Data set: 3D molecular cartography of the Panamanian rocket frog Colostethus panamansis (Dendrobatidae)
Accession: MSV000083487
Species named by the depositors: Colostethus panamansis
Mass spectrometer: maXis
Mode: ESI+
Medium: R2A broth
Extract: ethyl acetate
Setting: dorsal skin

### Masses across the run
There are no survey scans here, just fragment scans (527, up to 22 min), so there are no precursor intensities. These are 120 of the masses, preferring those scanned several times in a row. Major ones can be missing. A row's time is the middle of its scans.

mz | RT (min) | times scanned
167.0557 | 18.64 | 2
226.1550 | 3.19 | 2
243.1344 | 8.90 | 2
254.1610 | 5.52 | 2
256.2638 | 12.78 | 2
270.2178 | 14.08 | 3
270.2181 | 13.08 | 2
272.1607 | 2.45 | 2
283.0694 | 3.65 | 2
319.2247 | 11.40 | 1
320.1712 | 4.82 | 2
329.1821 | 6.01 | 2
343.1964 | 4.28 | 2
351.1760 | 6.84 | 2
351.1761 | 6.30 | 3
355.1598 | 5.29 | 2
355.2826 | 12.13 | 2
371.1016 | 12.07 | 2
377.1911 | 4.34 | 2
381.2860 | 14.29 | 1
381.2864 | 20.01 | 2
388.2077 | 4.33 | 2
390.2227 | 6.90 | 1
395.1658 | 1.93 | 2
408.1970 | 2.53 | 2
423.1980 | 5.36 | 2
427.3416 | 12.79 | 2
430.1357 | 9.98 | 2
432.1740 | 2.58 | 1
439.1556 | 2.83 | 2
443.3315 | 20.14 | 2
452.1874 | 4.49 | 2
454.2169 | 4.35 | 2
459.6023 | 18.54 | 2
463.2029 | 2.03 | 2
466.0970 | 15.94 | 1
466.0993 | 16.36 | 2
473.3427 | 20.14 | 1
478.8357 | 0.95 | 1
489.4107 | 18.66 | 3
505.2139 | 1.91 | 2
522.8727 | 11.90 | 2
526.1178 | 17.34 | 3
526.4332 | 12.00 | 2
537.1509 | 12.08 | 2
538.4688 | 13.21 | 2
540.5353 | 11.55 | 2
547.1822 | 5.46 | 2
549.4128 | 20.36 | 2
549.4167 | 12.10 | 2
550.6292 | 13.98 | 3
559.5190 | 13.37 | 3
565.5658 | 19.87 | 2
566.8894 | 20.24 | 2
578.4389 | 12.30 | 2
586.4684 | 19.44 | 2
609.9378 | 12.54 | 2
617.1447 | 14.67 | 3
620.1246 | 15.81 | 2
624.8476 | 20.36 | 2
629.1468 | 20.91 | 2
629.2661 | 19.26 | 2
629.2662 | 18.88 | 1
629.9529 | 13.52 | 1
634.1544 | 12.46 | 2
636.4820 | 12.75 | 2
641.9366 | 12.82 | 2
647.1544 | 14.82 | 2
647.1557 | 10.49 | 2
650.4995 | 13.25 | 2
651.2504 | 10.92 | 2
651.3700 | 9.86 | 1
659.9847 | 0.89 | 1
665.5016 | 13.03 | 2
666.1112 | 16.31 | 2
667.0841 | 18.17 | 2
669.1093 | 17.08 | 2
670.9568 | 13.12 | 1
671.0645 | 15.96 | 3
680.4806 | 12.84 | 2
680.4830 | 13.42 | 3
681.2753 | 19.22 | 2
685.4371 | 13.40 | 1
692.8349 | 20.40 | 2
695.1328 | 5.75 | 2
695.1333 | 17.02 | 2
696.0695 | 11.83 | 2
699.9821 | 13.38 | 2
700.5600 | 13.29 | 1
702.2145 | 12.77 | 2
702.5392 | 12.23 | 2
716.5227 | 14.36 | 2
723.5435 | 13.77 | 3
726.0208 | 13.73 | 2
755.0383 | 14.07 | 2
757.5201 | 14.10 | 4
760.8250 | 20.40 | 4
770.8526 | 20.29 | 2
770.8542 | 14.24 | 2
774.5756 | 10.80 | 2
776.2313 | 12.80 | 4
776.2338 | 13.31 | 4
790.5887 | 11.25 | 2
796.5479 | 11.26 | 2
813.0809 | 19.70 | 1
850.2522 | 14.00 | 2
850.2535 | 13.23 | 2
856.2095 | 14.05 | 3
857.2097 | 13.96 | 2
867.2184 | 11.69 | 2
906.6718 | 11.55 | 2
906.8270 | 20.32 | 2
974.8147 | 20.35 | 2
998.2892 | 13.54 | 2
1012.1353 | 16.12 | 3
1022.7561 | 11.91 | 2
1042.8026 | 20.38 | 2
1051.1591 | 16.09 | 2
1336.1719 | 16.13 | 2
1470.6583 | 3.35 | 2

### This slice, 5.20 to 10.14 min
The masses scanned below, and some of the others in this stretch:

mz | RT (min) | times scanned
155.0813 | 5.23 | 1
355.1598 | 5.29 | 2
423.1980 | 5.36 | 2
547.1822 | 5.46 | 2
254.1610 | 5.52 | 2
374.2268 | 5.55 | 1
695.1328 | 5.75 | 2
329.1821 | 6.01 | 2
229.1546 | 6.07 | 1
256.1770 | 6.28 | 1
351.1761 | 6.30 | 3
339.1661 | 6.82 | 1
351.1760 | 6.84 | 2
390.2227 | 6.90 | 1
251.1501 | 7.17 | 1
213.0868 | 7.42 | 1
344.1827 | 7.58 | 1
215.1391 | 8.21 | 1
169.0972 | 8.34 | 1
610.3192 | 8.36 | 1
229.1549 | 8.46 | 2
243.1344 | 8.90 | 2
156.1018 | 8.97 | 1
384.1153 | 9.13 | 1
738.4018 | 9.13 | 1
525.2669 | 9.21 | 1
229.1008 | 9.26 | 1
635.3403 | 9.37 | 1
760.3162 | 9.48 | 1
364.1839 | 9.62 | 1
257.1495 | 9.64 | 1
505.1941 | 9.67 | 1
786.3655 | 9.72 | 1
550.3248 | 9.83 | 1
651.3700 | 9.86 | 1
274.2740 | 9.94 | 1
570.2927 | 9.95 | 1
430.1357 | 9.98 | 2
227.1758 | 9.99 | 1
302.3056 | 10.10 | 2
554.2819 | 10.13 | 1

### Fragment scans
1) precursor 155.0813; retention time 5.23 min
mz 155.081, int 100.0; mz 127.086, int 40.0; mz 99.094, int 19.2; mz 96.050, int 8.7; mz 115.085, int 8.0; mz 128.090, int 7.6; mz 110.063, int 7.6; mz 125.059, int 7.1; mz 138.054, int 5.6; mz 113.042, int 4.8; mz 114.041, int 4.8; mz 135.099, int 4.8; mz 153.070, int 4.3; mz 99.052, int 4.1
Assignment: Losses from the precursor: NH3 to 138.054, CO to 127.086. Small ions: 115.085 C5H11N2O+.

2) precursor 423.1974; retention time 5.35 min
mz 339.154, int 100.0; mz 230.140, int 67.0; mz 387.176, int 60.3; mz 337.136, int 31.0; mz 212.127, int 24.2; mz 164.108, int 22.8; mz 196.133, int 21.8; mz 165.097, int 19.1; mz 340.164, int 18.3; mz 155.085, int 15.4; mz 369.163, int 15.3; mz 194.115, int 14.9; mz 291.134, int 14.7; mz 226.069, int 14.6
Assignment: Ion formula probably C17H31N2O10+. Estimated probability 0.60.
Peaks: 155.085 = C12H11+; 164.108 = C10H14NO+; 196.133 = C11H18NO2+; 212.127 = C11H18NO3+; 226.069 = C10H12NO5+; 230.140 = C11H20NO4+ loss of C6H11NO6; 291.134 = C15H19N2O4+; 339.154 = C16H23N2O6+; 387.176 = C17H27N2O8+ loss of 2 H2O

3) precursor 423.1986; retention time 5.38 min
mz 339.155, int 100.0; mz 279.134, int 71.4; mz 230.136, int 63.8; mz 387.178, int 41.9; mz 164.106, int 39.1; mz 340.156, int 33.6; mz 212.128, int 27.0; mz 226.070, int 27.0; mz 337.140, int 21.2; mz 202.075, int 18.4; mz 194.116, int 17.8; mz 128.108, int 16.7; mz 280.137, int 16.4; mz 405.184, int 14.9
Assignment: Losses from the precursor: 2 H2O to 387.178.

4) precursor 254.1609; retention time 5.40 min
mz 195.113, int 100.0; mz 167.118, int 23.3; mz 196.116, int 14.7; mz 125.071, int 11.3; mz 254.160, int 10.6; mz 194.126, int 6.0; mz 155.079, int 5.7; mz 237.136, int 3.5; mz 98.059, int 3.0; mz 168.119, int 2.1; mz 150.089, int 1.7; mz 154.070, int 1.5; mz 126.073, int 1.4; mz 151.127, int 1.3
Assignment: Ion C11H20N5O2+, likely [M+H]+ of C11H19N5O2; structure open. Estimated probability 0.95. Likely class: Carboxylic acids and derivatives.
Candidates for C11H19N5O2 [M+H]+, with the chance of each: 35% Verpacamide A, NC(N)=NCCCC1NC(=O)C2CCCN2C1=O; 65% other
Peaks: 125.071 = C6H9N2O+ loss of C5H11N3O; 167.118 = C9H15N2O+ loss of C2H5N3O; 195.113 = C10H15N2O2+ loss of CH5N3; 254.160 = C11H20N5O2+ (precursor)

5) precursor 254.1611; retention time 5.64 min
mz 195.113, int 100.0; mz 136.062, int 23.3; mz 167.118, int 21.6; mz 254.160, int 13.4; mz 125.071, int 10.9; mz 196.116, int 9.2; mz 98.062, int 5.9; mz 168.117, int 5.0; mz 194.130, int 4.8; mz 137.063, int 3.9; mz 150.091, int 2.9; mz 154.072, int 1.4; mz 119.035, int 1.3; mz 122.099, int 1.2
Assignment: Tentatively Verpacamide A, NC(N)=NCCCC1NC(=O)C2CCCN2C1=O or a related isomer (C11H19N5O2, [M+H]+). Estimated probability 0.51. Likely class: Carboxylic acids and derivatives.
Candidates for C11H19N5O2 [M+H]+, with the chance of each: 39% Verpacamide A, NC(N)=NCCCC1NC(=O)C2CCCN2C1=O; 61% other
Peaks: 98.062 = C5H8NO+ loss of C6H12N4O; 125.071 = C6H9N2O+ loss of C5H11N3O; 136.062 = C5H6N5+ loss of C6H14O2; 167.118 = C9H15N2O+ loss of C2H5N3O; 194.130 = C10H16N3O+ loss of CH4N2O; 195.113 = C10H15N2O2+ loss of CH5N3; 254.160 = C11H20N5O2+ (precursor)

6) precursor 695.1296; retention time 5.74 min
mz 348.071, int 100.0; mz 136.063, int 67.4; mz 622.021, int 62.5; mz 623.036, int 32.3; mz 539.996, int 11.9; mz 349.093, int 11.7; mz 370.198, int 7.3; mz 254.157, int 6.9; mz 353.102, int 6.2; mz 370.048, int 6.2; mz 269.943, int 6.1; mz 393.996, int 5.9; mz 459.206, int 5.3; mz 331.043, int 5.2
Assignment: Ion formula probably C20H29N10O14P2+. Estimated probability 0.57.
Peaks: 623.036 = C15H17N10O14P2+ loss of C5H12

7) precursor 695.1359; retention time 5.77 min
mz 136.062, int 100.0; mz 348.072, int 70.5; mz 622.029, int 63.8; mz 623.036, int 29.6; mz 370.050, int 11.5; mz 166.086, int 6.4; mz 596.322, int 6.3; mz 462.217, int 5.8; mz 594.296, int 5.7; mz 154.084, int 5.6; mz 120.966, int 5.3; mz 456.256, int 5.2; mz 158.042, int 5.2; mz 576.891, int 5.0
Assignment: Ion formula probably C20H29N10O14P2+. Estimated probability 0.81.
Peaks: 623.036 = C15H17N10O14P2+ loss of C5H12

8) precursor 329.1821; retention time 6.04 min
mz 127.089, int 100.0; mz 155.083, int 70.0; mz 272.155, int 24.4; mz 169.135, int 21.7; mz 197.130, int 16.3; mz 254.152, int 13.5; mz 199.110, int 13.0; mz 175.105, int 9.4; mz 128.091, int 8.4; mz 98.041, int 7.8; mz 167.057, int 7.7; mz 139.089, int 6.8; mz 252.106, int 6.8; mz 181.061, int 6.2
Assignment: Ion formula probably C14H25N4O5+. Estimated probability 0.54.
Peaks: 155.083 = C7H11N2O2+ loss of C7H14N2O3; 167.057 = C6H7N4O2+ loss of C8H18O3; 169.135 = C9H17N2O+ loss of C5H8N2O4; 181.061 = C8H9N2O3+ loss of C6H16N2O2; 197.130 = C10H17N2O2+ loss of C4H8N2O3; 254.152 = C12H20N3O3+ loss of C2H5NO2

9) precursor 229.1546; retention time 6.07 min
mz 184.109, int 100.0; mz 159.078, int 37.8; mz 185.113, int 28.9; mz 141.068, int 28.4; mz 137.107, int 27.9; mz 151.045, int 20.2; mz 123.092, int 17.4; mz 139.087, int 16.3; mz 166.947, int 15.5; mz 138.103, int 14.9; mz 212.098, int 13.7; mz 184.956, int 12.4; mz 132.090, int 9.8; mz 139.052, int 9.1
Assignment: Candidate ion formulas, none certain: C11H21N2O3+ 0.18.

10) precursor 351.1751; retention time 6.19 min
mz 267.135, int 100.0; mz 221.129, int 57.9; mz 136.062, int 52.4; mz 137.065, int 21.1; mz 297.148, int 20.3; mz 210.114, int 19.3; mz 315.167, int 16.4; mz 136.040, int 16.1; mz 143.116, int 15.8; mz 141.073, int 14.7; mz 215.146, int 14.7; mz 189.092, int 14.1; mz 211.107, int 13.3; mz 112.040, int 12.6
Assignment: Small ions: 112.040 C5H6NO2+.

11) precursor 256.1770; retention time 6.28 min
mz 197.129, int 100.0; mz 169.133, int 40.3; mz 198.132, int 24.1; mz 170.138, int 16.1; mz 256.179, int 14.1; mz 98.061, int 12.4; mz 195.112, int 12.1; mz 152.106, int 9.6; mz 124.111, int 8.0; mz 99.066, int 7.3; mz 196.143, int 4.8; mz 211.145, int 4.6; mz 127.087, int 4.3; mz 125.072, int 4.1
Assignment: Ion C11H22N5O2+, likely [M+H]+ of C11H21N5O2; structure open. Estimated probability 0.95. Likely class: Carboxylic acids and derivatives.
Candidates for C11H21N5O2 [M+H]+, with the chance of each: 17% CC(C)C1NC(=O)C(CCCNC(=N)N)NC1=O (in silico); 83% other
Peaks: 98.061 = C5H8NO+ loss of C6H14N4O; 124.111 = C8H14N+ loss of C3H8N4O2; 125.072 = C6H9N2O+ loss of C5H13N3O; 127.087 = C6H11N2O+ loss of C5H11N3O; 169.133 = C9H17N2O+ loss of C2H5N3O; 195.112 = C10H15N2O2+ loss of CH7N3; 196.143 = C10H18N3O+ loss of CH4N2O; 197.129 = C10H17N2O2+ loss of CH5N3; 256.179 = C11H22N5O2+ (precursor)

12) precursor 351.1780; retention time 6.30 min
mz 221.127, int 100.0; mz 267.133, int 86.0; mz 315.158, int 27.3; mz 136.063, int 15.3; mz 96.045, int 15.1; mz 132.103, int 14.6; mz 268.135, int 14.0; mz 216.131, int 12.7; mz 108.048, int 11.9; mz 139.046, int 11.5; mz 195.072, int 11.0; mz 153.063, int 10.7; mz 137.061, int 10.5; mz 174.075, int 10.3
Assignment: Losses from the precursor: 2 H2O to 315.158.

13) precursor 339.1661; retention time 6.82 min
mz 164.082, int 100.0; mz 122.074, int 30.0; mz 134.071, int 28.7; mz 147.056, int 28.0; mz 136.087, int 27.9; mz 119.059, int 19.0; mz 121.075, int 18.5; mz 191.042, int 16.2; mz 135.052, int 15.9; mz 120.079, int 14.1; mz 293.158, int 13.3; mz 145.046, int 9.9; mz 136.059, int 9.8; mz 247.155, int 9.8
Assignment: Losses from the precursor: CH2O2 to 293.158, C8H13NO5 to 136.087. Candidate ion formulas, none certain: C15H23N4O5+ 0.21.

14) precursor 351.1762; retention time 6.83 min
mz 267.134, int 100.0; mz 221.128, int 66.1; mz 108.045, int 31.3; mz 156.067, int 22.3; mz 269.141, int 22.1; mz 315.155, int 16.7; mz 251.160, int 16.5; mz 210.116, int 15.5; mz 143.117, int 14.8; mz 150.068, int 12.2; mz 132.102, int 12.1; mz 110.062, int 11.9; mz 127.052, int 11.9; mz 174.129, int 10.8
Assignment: Ion C14H27N2O8+, likely [M+H]+ of C14H26N2O8; structure open. Estimated probability 0.92. Likely class: Carboxylic acids and derivatives. A better scan would help confirm this.
Candidates for C14H26N2O8 [M+H]+, with the chance of each: 7% CC(C)CC(NC(=O)CNCC(=O)C(O)C(O)C(O)CO)C(=O)O (in silico); 5% CCC(C)C(NC(=O)CNCC(=O)C(O)C(O)C(O)CO)C(=O)O (in silico); 88% other
Peaks: 108.045 = C6H6NO+; 127.052 = C5H7N2O2+; 132.102 = C6H14NO2+; 143.117 = C7H15N2O+; 156.067 = C7H10NO3+ loss of C7H17NO5; 174.129 = C12H16N+; 221.128 = C12H17N2O2+; 251.160 = C10H23N2O5+ loss of C4H4O3; 267.134 = C13H19N2O4+; 315.155 = C14H23N2O6+ loss of 2 H2O

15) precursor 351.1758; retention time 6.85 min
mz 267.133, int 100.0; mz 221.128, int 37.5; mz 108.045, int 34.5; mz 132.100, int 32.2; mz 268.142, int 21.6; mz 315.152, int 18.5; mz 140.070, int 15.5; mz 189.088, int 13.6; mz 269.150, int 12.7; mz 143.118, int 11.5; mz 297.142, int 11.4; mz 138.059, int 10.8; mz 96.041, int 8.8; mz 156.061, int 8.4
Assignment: Ion C14H27N2O8+, likely [M+H]+ of C14H26N2O8; structure open. Estimated probability 0.92.
Candidates for C14H26N2O8 [M+H]+, with the chance of each: 8% CC(C)CC(NC(=O)CNCC(=O)C(O)C(O)C(O)CO)C(=O)O (in silico); 6% CCC(C)C(NC(=O)CNCC(=O)C(O)C(O)C(O)CO)C(=O)O (in silico); 86% other
Peaks: 108.045 = C6H6NO+; 140.070 = C7H10NO2+; 143.118 = C7H15N2O+; 189.088 = C7H13N2O4+ loss of C7H14O4; 221.128 = C12H17N2O2+; 267.133 = C13H19N2O4+; 269.150 = C13H21N2O4+; 315.152 = C14H23N2O6+ loss of 2 H2O

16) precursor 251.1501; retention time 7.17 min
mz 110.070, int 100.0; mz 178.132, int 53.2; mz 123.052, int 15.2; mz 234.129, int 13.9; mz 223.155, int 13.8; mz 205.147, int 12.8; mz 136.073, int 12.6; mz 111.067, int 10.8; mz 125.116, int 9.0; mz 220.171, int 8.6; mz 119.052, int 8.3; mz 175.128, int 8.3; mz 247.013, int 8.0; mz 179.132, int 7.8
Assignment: Ion C12H19N4O2+, likely [M+H]+ of C12H18N4O2; structure open. Estimated probability 0.78.
Peaks: 110.070 = C5H8N3+ loss of C7H11NO2; 111.067 = C4H7N4+ loss of C8H12O2; 178.132 = C10H16N3+ loss of C2H3NO2; 205.147 = C11H17N4+ loss of CH2O2; 223.155 = C11H19N4O+ loss of CO

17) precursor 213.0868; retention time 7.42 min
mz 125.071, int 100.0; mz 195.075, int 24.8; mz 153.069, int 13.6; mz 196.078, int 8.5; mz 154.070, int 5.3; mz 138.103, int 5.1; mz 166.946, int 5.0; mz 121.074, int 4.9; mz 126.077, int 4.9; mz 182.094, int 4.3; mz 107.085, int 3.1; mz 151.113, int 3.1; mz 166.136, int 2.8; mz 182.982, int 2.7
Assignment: Losses from the precursor: H2O to 195.075. Candidate ion formulas, none certain: C9H13N2O4+ 0.75. The first would be C9H12N2O4 as [M+H]+. If C9H13N2O4+: fragments: 195.075 C9H11N2O3+, 125.071 C6H9N2O+, 121.074 C7H9N2+.

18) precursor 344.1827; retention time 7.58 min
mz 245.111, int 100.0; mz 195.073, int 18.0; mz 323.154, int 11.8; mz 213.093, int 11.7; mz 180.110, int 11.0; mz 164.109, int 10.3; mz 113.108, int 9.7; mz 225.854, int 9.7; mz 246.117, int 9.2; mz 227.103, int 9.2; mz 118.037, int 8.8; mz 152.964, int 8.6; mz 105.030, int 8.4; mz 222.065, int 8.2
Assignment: Small ions: 113.108 C6H13N2+.

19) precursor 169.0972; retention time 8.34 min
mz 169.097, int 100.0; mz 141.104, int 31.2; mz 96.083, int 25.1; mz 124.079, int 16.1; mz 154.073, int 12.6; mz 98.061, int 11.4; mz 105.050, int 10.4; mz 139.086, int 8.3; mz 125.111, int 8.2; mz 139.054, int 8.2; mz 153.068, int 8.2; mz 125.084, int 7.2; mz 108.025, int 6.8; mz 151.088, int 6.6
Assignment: Ion formula probably C8H13N2O2+.

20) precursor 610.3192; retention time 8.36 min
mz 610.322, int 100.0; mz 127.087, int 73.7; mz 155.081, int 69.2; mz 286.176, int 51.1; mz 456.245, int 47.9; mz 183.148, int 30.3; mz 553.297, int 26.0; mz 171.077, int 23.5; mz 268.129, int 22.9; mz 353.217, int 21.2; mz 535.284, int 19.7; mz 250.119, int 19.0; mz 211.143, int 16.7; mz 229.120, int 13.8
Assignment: Ion formula probably C27H44N7O9+. Estimated probability 0.68.
Peaks: 127.087 = C6H11N2O+; 155.081 = C7H11N2O2+; 171.077 = C7H11N2O3+; 183.148 = C10H19N2O+; 211.143 = C11H19N2O2+; 250.119 = C12H16N3O3+; 535.284 = C25H39N6O7+ loss of C2H5NO2; 553.297 = C25H41N6O8+ loss of C2H3NO; 610.322 = C27H44N7O9+ (precursor)

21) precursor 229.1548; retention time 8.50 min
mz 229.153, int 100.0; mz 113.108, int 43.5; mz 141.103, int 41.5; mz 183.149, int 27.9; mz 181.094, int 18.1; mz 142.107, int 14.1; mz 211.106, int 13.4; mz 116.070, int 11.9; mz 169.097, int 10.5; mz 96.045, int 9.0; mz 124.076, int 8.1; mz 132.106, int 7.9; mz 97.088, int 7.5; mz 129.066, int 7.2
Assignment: Ion formula probably C11H21N2O3+. Estimated probability 0.56.
Peaks: 96.045 = C5H6NO+ loss of C6H15NO2; 113.108 = C6H13N2+ loss of C5H8O3; 116.070 = C5H10NO2+ loss of C6H11NO; 124.076 = C7H10NO+ loss of C4H11NO2; 129.066 = C5H9N2O2+ loss of C6H12O; 141.103 = C7H13N2O+ loss of C4H8O2; 169.097 = C8H13N2O2+ loss of C3H8O; 183.149 = C10H19N2O+ loss of CH2O2; 229.153 = C11H21N2O3+ (precursor)

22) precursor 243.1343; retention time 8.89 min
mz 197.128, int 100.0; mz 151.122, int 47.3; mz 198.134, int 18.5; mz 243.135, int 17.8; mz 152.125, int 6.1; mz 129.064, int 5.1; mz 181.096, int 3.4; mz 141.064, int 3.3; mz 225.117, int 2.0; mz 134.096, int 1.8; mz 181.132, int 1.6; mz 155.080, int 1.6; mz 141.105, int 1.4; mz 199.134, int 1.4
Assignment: Ion C11H19N2O4+, likely [M+H]+ of C11H18N2O4; structure open. Estimated probability 0.95. Likely class: Carboxylic acids and derivatives.
Candidates for C11H18N2O4 [M+H]+, with the chance of each: 11% CC(C)CC(NC(CCC#N)C(=O)O)C(=O)O (in silico); 3% CC(C)CC(NC1=NC(C(=O)O)CC1)C(=O)O (in silico); 86% other
Peaks: 129.064 = C5H9N2O2+ loss of C6H10O2; 151.122 = C9H15N2+ loss of C2H4O4; 197.128 = C10H17N2O2+ loss of CH2O2; 243.135 = C11H19N2O4+ (precursor)

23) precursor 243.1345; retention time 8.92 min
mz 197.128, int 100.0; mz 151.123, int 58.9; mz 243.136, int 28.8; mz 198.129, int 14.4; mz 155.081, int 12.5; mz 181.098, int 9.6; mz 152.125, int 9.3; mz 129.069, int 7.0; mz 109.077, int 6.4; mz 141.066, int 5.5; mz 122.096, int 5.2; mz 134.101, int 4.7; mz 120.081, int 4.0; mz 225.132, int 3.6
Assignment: Ion C11H19N2O4+, likely [M+H]+ of C11H18N2O4; structure open. Estimated probability 0.93. Likely class: Carboxylic acids and derivatives.
Candidates for C11H18N2O4 [M+H]+, with the chance of each: 11% CC(C)CC(NC(CCC#N)C(=O)O)C(=O)O (in silico); 3% CC(C)CC(NC1=NC(C(=O)O)CC1)C(=O)O (in silico); 86% other
Peaks: 109.077 = C6H9N2+ loss of C5H10O4; 120.081 = C8H10N+ loss of C3H9NO4; 122.096 = C8H12N+ loss of C3H7NO4; 129.069 = C10H9+; 141.066 = C6H9N2O2+ loss of C5H10O2; 151.123 = C9H15N2+ loss of C2H4O4; 155.081 = C7H11N2O2+ loss of C4H8O2; 181.098 = C9H13N2O2+ loss of C2H6O2; 197.128 = C10H17N2O2+ loss of CH2O2; 243.136 = C11H19N2O4+ (precursor)

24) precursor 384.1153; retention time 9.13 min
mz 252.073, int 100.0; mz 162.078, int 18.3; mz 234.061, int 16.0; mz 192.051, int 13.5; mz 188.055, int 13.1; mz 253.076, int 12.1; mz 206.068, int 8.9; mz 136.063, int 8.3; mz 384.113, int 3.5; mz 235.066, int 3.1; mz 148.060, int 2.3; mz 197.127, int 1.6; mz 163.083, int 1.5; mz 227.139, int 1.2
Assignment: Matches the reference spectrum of S-N6-succinyladenosine. Formula C14H17N5O8, ion [M+H]+, structure OC(=O)CC(Nc1ncnc2c1ncn2C1OC(CO)C(O)C1O)C(=O)O. (Nucleosides, nucleotides, and analogues > Purine nucleosides).
Peaks: 162.078 = C7H8N5+; 252.073 = C9H10N5O4+ from *n1cnc2c(NC(CC(=O)O)C(=O)O)ncnc21; 384.113 = C14H18N5O8+ (precursor)

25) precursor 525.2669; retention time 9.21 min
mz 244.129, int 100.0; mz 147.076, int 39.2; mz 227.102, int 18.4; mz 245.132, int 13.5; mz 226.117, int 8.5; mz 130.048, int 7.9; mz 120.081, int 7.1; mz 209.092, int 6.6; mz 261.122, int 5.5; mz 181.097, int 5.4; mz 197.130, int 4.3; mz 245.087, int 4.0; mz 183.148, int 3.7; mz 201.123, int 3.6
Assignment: Ion formula probably C23H37N6O8+. Estimated probability 0.69.
Peaks: 120.081 = C8H10N+; 147.076 = C5H11N2O3+; 181.097 = C9H13N2O2+; 209.092 = C10H13N2O3+; 244.129 = C10H18N3O4+

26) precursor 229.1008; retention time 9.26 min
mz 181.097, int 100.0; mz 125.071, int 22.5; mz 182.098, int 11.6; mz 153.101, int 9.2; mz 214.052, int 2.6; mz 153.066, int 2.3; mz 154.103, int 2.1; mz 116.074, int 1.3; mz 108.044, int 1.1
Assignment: Tentatively cyclo(methionylpropyl), CSCCC1NC(=O)C2CCCN2C1=O or a related isomer (C10H16N2O2S, [M+H]+). Estimated probability 0.60.
Peaks: 125.071 = C6H9N2O+ loss of C4H8OS; 153.101 = C8H13N2O+ loss of C2H4OS; 181.097 = C9H13N2O2+ loss of CH4S

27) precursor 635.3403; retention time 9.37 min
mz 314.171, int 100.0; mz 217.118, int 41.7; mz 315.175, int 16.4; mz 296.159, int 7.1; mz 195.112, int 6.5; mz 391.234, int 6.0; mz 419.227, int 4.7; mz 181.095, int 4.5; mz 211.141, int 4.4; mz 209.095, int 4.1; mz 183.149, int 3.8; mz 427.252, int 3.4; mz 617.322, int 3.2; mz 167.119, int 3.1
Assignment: Ion C30H47N6O9+, likely [M+H]+ of C30H46N6O9; structure open. Estimated probability 0.91.
Candidates for C30H46N6O9 [M+H]+, with the chance of each: 13% CC(C)CC(NC(=O)C1CCCN1C(=O)C1CCC(=O)N1)C(=O)N1CCCC1C(=O)N1CCCC1C(=O)NC(C(=O)O)C(C)O (in silico); 3% CCC(C)C(NC(=O)C1CCCN1C(=O)C1CCC(=O)N1)C(=O)N1CCCC1C(=O)N1CCCC1C(=O)NC(C(=O)O)C(C)O (in silico); 84% other
Peaks: 195.112 = C10H15N2O2+; 211.141 = C6H19N4O4+; 314.171 = C14H24N3O5+

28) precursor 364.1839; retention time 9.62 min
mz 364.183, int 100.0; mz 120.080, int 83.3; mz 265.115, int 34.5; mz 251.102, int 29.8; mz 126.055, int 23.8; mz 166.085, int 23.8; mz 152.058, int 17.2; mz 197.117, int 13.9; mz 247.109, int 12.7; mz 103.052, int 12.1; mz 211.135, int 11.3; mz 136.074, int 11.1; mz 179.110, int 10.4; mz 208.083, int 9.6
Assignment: Not annotated.

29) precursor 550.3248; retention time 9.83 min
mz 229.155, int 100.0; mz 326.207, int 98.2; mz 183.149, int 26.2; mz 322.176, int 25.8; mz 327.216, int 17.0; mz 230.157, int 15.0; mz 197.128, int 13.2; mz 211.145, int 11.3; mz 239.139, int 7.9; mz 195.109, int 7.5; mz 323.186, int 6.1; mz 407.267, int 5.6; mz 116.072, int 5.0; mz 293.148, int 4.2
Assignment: Ion C27H44N5O7+, likely [M+H]+ of C27H43N5O7; structure open. Estimated probability 0.98. Likely class: Polypeptides.
Peaks: 116.072 = C5H10NO2+; 183.149 = C10H19N2O+; 195.109 = C5H15N4O4+; 197.128 = C10H17N2O2+; 211.145 = C11H19N2O2+; 229.155 = C11H21N2O3+; 239.139 = C12H19N2O3+; 323.186 = C18H27O5+

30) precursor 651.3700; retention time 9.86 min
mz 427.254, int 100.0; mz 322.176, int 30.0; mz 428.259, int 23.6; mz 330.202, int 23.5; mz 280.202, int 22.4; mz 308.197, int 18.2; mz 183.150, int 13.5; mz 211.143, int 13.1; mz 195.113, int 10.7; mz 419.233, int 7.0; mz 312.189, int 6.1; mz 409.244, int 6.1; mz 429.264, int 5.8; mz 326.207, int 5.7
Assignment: Candidate ion formulas, none certain: C30H55N2O13+ 0.13.

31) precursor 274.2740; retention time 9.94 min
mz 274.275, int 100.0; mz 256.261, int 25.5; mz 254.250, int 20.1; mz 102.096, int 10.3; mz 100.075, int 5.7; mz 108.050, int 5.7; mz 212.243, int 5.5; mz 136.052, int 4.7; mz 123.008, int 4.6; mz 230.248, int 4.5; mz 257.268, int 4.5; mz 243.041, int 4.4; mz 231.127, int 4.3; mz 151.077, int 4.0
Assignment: Ion formula probably C16H36NO2+.

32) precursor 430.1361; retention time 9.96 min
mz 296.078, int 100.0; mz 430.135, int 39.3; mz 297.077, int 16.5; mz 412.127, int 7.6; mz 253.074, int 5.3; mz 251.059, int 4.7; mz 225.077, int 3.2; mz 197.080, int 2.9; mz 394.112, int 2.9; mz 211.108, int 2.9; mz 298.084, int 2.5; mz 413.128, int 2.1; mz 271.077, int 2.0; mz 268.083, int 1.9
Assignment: Ion C19H20N5O7+, likely [M+H]+ of C19H19N5O7; structure open. Estimated probability 0.84. Likely class: Pteridines and derivatives.
Candidates for C19H19N5O7 [M+H]+, with the chance of each: 50% O=c1[nH]c(=O)c2nc(-c3c[nH]c4ccccc34)c(=O)n(CC(O)C(O)C(O)CO)c2[nH]1; 50% other
Peaks: 412.127 = C19H18N5O6+ loss of H2O; 430.135 = C19H20N5O7+ (precursor)

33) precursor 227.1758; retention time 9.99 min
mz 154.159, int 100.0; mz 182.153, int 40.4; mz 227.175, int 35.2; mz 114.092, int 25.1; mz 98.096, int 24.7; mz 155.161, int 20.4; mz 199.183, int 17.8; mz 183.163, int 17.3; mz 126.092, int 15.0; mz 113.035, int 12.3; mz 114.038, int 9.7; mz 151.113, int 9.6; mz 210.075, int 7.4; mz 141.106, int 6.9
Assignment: Ion C12H23N2O2+, likely [M+H]+ of C12H22N2O2; structure open. Estimated probability 0.94. Likely class: Carboxylic acids and derivatives.
Candidates for C12H22N2O2 [M+H]+, with the chance of each: 49% Cyclo(L-leucyl-leucyl), CC(C)CC1NC(=O)C(CC(C)C)NC1=O; 6% Cyclo-(Leu-Ile), CCC(C)C1N=C(O)C(CC(C)C)N=C1O; 5% cyclo(L-isoleucyl-isoleucyl), CCC(C)C1NC(=O)C(C(C)CC)NC1=O; 40% other
Peaks: 98.096 = C6H12N+ loss of C6H11NO2; 113.035 = C4H5N2O2+ loss of C8H18; 114.092 = C6H12NO+ loss of C6H11NO; 126.092 = C7H12NO+ loss of C5H11NO; 151.113 = C10H15O+ loss of C2H8N2O; 154.159 = C10H20N+ loss of C2H3NO2; 182.153 = C11H20NO+ loss of CH3NO; 227.175 = C12H23N2O2+ (precursor)

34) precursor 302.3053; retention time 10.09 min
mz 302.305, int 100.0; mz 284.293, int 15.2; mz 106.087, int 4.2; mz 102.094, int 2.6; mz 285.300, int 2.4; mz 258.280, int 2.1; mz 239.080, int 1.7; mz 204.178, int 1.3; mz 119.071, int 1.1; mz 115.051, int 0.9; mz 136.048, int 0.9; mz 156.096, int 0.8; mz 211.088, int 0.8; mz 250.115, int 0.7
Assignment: Ion C18H40NO2+, likely [M+H]+ of C18H39NO2; structure open. Estimated probability 0.85.
Peaks: 106.087 = C4H12NO2+ loss of C14H28; 258.280 = C16H36NO+ loss of C2H4O; 284.293 = C18H38NO+ loss of H2O; 302.305 = C18H40NO2+ (precursor)

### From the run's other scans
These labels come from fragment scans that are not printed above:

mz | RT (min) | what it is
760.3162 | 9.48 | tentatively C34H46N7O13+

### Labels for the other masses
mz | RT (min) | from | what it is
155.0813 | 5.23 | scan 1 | unknown
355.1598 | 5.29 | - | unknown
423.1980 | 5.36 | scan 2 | tentatively C17H31N2O10+
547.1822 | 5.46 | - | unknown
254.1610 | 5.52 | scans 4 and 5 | tentatively Verpacamide A or an isomer, C11H19N5O2 [M+H]+
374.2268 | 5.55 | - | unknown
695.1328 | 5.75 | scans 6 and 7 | tentatively C20H29N10O14P2+
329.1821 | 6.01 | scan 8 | tentatively C14H25N4O5+
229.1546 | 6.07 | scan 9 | unknown
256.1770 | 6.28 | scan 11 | probably C11H21N5O2 [M+H]+
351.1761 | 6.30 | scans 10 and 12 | unknown
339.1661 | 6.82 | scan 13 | unknown
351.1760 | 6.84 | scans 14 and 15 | probably C14H26N2O8 [M+H]+
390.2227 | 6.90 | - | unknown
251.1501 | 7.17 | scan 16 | probably C12H18N4O2 [M+H]+
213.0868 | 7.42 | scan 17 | unknown
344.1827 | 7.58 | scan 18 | unknown
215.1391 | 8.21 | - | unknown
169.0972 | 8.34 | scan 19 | tentatively C8H13N2O2+
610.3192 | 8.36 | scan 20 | tentatively C27H44N7O9+
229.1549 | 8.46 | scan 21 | tentatively C11H21N2O3+
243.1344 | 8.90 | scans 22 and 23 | probably C11H18N2O4 [M+H]+
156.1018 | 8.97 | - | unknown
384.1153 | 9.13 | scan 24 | putatively S-N6-succinyladenosine, C14H17N5O8 [M+H]+
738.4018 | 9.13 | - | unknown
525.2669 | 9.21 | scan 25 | tentatively C23H37N6O8+
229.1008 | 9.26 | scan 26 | tentatively cyclo(methionylpropyl) or an isomer, C10H16N2O2S [M+H]+
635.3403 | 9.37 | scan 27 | probably C30H46N6O9 [M+H]+
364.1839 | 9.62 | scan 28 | unknown
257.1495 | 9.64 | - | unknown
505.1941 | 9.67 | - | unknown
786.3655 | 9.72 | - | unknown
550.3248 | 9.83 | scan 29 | probably C27H43N5O7 [M+H]+
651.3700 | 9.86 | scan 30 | unknown
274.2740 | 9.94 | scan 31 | tentatively C16H36NO2+
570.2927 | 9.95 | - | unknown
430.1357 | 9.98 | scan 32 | probably C19H19N5O7 [M+H]+
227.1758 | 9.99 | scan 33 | probably C12H22N2O2 [M+H]+
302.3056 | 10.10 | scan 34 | probably C18H39NO2 [M+H]+
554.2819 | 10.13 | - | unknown